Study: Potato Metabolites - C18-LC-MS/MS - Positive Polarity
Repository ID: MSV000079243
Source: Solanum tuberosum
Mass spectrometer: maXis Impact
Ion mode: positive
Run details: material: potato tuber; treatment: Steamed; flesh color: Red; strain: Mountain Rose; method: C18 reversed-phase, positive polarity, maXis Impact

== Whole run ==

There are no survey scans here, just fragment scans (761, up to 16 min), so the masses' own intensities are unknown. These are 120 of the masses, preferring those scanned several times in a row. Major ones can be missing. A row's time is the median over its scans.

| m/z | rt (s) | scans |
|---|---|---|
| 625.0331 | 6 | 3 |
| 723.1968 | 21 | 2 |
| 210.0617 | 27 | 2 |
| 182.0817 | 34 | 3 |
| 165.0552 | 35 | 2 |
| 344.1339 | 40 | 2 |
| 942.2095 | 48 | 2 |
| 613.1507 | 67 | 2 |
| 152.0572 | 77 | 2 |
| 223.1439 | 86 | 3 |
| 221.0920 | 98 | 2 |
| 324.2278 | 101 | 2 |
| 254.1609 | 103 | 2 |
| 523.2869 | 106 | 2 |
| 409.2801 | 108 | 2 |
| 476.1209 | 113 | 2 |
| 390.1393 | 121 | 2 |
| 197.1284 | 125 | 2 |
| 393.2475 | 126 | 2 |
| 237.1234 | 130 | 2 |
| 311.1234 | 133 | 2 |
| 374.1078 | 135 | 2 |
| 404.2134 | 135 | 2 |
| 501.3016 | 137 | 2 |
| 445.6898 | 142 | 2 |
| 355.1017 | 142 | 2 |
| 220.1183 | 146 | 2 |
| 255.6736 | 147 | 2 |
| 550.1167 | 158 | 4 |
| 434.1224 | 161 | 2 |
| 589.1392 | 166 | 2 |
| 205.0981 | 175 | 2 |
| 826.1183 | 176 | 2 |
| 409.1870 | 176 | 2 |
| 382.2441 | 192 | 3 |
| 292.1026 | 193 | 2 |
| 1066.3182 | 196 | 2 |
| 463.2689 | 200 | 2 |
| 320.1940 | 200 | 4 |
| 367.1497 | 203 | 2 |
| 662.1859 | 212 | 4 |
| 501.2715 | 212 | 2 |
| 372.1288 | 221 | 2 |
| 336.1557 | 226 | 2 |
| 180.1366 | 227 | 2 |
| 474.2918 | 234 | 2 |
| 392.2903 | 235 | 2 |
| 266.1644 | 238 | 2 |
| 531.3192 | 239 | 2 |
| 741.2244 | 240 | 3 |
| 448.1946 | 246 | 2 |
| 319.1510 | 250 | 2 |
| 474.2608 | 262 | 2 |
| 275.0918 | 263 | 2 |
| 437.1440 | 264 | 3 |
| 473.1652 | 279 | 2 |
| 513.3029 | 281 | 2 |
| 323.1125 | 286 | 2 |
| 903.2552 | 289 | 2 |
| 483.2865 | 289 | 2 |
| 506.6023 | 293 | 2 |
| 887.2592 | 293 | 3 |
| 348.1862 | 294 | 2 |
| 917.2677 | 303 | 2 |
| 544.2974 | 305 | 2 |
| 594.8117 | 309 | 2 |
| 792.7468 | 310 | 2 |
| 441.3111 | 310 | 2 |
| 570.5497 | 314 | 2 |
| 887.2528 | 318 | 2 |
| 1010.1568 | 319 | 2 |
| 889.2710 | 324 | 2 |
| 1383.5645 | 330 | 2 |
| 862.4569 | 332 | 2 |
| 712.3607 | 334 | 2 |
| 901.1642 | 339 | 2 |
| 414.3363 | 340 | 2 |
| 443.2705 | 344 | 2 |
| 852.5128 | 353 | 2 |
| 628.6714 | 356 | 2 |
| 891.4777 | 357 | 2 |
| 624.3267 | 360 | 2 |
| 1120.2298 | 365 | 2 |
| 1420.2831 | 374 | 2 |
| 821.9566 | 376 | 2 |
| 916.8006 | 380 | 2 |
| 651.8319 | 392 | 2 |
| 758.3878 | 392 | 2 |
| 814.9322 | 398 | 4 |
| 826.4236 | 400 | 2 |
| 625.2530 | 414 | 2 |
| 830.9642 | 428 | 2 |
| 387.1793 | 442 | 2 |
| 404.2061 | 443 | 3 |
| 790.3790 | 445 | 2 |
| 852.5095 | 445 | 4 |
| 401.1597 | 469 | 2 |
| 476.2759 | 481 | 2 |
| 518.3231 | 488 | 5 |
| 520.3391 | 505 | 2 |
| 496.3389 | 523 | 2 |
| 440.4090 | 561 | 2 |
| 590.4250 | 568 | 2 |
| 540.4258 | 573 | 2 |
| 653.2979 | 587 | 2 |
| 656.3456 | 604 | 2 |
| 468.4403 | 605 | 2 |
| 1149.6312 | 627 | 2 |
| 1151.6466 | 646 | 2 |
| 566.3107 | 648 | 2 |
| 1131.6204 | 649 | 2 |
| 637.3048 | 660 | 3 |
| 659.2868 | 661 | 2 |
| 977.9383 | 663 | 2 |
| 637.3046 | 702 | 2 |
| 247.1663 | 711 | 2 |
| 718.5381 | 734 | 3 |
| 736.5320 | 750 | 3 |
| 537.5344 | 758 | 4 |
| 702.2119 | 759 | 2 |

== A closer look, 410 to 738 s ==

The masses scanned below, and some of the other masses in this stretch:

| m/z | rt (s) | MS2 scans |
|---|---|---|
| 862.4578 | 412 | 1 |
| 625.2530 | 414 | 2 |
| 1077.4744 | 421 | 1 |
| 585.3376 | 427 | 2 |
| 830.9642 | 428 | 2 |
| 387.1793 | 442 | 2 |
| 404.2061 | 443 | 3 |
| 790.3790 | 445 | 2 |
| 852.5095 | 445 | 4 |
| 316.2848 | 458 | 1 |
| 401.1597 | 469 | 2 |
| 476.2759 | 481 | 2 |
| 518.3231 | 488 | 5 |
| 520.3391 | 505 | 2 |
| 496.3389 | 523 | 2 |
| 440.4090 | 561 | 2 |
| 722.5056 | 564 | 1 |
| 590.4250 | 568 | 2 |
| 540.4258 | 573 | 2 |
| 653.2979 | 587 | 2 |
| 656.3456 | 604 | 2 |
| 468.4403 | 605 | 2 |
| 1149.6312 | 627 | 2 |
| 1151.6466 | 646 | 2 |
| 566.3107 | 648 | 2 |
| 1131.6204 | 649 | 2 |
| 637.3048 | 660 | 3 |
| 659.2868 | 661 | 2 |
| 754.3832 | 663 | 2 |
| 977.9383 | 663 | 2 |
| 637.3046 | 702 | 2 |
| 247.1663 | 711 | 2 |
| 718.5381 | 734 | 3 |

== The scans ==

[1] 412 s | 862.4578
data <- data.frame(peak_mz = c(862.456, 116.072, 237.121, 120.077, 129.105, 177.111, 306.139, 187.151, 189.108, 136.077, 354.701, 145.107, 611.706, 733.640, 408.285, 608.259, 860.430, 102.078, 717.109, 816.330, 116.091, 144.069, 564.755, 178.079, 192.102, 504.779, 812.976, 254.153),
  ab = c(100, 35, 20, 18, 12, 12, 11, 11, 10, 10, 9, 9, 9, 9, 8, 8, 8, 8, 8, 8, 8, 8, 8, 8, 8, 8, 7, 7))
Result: Low-mass fragments fit 145.107 C5H13N4O+, 116.072 C5H10NO2+.

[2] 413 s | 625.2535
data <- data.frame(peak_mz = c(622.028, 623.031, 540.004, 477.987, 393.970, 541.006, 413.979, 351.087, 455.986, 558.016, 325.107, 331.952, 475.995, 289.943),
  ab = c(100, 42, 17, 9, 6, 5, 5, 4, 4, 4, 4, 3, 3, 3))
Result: Ion formula probably C36H37N2O8+. Much of the strong signal is not assigned to this ion.

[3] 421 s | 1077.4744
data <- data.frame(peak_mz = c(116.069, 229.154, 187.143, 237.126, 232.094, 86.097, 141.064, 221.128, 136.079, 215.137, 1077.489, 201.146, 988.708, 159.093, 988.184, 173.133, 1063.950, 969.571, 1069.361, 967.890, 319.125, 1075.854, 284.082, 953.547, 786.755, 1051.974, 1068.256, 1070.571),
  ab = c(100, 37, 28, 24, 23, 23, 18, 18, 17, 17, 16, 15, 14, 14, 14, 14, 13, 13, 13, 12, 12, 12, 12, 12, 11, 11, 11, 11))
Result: Low-mass fragments fit 173.133 C13H17+, 86.097 C5H12N+. Commonly read as 86.097 (leucine or isoleucine immonium), though other structures fit.

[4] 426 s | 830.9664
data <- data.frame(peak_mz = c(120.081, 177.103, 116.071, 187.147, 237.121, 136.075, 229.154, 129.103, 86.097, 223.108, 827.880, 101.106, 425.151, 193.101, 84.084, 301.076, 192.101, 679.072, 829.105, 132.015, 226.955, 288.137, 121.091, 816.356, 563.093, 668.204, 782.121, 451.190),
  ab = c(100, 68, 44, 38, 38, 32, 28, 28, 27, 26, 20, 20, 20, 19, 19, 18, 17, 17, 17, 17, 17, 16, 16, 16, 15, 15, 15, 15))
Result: Low-mass fragments fit 120.081 C8H10N+, 116.071 C5H10NO2+, 101.106 C5H13N2+, 86.097 C5H12N+. Commonly read as 120.081 (phenylalanine immonium), 86.097 (leucine or isoleucine immonium), though other structures fit.

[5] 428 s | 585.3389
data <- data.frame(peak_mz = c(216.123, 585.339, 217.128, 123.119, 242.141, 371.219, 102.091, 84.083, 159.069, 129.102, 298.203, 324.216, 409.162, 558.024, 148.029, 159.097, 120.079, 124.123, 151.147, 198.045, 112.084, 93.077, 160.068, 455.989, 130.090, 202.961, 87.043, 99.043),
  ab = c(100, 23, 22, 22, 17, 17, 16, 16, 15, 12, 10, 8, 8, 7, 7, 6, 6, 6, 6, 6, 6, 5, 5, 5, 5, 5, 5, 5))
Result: Low-mass fragments fit 87.043 C4H7O2+.

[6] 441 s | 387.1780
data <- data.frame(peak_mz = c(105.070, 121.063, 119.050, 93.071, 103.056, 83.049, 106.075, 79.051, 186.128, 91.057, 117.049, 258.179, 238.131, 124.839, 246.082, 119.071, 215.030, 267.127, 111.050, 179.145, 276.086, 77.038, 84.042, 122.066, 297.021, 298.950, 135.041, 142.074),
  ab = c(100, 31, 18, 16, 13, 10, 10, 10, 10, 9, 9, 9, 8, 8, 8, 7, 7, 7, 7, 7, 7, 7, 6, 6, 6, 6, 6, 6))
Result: Ion formula probably C20H28NaO6+. (p = 0.55).
Peak formulas, by exact mass:
  135.041 C6H8NaO2+
  121.063 C6H10NaO+
  119.071 C5H11O3+
  119.050 C8H7O+
  105.070 C8H9+
  103.056 C8H7+
  93.071 C7H9+
  83.049 C5H7O+
  77.038 C6H5+

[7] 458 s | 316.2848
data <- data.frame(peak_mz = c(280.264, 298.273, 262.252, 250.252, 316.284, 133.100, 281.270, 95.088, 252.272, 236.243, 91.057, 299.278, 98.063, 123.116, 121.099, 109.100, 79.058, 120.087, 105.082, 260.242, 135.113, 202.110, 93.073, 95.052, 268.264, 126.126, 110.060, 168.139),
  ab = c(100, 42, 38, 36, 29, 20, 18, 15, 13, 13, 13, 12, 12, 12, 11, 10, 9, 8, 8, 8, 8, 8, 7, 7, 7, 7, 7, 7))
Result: Composition C18H38NO3+; not identified further. (p = 0.97).
Peak formulas, by exact mass:
  316.284 C18H38NO3+ precursor
  298.273 C18H36NO2+ loss of H2O
  280.264 C18H34NO+ loss of 2 H2O
  268.264 C17H34NO+ loss of CH4O2
  262.252 C18H32N+ loss of 3 H2O
  250.252 C17H32N+
  168.139 C10H18NO+
  133.100 C10H13+
  123.116 C9H15+
  110.060 C6H8NO+
  109.100 C8H13+

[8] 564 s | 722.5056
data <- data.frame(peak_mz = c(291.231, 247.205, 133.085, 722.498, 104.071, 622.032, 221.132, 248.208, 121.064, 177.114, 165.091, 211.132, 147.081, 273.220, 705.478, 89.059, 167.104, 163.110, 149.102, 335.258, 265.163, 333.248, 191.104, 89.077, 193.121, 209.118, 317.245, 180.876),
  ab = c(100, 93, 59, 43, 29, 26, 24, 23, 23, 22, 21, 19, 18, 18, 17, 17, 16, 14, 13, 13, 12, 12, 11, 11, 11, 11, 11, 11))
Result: Composition C37H72NO12+; not identified further. (p = 0.97).
Peak formulas, by exact mass:
  722.498 C37H72NO12+ precursor
  705.478 C37H69O12+ loss of NH3
  335.258 C21H35O3+
  317.245 C21H33O2+
  291.231 C19H31O2+
  273.220 C19H29O+
  265.163 C12H25O6+
  247.205 C17H27O+
  221.132 C17H17+
  211.132 C12H19O3+
  209.118 C12H17O3+
  193.121 C12H17O2+
  177.114 C11H15NO+•
  165.091 C10H13O2+
  147.081 C10H11O+
  133.085 C6H13O3+
  121.064 C8H9O+
  89.059 C4H9O2+

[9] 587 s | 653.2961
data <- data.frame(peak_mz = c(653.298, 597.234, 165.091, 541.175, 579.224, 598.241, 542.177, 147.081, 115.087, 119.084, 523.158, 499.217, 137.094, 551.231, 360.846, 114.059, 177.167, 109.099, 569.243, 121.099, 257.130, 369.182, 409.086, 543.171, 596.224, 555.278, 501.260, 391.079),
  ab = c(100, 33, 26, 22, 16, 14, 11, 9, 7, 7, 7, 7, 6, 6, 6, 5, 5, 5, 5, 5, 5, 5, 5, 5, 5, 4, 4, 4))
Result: Mass differences fit C4H8 to 597.234. Low-mass fragments fit 115.087 C5H11N2O+.

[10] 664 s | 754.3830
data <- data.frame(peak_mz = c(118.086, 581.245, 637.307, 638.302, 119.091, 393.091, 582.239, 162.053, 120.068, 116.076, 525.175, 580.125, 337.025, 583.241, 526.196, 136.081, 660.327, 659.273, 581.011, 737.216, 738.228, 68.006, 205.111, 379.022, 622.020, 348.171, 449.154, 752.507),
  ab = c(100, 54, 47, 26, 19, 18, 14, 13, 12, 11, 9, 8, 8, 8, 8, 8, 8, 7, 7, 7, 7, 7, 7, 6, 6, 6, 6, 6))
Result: Formula C41H46F3N9O2 ([M+H]+), rings plus double bonds: 22. No structure assigned.
Peak formulas, by exact mass:
  205.111 C7H14FN4O2+
  118.086 C5H12NO2+

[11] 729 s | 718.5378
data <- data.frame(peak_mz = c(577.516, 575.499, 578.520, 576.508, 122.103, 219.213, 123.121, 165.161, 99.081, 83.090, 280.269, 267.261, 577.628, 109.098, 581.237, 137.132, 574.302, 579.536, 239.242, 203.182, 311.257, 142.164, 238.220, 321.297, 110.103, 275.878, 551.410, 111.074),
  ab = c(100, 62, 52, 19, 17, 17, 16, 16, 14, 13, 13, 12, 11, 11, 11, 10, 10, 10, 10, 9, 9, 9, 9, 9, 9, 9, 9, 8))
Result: PE 34:1, C39H76NO8P, [M+H]+; phosphatidylethanolamine by its class-specific fragments.
Peak formulas, by exact mass:
  579.536 C37H71O4+
  577.516 C37H69O4+
  576.508 C33H71NO4P+
  551.410 C29H60O7P+
  311.257 C19H35O3+
  137.132 C10H17+
  99.081 C6H11O+

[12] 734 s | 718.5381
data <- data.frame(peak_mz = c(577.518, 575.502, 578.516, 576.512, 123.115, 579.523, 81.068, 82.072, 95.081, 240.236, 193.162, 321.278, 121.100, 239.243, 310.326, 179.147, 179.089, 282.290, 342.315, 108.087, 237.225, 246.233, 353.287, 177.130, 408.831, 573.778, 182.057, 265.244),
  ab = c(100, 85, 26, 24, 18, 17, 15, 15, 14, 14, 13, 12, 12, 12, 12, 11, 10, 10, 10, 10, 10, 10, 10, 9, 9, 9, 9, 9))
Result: Level 3: PE 34:1 | C39H76NO8P | [M+H]+.
Peak formulas, by exact mass:
  578.516 C36H68NO4+
  577.518 C37H69O4+
  576.512 C33H71NO4P+
  575.502 C37H67O4+
  342.315 C24H40N+
  321.278 C21H37O2+
  182.057 C5H13NO4P+

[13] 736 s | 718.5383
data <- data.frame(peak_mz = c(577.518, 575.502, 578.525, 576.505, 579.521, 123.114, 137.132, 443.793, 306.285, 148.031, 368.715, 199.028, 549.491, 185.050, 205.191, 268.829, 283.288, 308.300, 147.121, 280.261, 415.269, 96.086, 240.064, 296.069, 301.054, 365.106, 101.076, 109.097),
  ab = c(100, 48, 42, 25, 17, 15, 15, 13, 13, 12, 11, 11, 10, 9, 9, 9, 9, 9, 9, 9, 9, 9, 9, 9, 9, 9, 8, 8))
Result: Fragments are those of a phosphatidylethanolamine. Mass fits PE 34:1, C39H76NO8P, as [M+H]+.
Peak formulas, by exact mass:
  578.525 C33H73NO4P+
  577.518 C37H69O4+
  575.502 C37H67O4+
  137.132 C10H17+

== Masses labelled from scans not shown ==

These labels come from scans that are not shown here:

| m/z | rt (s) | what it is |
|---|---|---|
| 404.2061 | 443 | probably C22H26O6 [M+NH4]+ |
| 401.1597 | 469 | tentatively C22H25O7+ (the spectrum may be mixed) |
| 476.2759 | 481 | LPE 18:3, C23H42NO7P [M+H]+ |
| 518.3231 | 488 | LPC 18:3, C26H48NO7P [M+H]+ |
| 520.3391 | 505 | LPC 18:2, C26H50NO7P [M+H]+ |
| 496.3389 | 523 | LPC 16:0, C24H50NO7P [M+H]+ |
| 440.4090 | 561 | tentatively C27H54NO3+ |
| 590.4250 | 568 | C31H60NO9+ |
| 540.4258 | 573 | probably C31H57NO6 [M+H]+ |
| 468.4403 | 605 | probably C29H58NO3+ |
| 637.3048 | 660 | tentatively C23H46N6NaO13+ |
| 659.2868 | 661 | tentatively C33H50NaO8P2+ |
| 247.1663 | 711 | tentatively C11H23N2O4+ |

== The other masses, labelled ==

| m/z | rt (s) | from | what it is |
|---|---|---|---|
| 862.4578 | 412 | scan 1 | no label |
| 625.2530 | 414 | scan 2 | tentatively C36H37N2O8+ (the spectrum may be mixed) |
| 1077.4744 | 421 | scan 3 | no label |
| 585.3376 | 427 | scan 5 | no label |
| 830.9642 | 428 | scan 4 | no label |
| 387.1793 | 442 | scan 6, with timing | tentatively C20H28NaO6+, though it may just be [M+H]+ of the molecule that gives 404.2061 (C22H26O6) |
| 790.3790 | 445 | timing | probably [2M+NH4]+ of the molecule that gives 404.2061 (C22H26O6) |
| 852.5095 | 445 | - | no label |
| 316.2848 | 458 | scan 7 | C18H38NO3+ |
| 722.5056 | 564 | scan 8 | C37H72NO12+ |
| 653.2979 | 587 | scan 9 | no label |
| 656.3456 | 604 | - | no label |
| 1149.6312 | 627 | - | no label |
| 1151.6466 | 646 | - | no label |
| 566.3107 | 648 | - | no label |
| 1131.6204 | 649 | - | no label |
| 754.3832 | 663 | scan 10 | probably C41H46F3N9O2 [M+H]+ |
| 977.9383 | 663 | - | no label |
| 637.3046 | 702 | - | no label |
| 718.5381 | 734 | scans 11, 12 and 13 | PE 34:1, C39H76NO8P [M+H]+ |

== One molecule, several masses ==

- At 443 s, 2 masses probably come from one molecule, C22H26O6: 404.2061 [M+NH4]+ and 790.3790 [2M+NH4]+.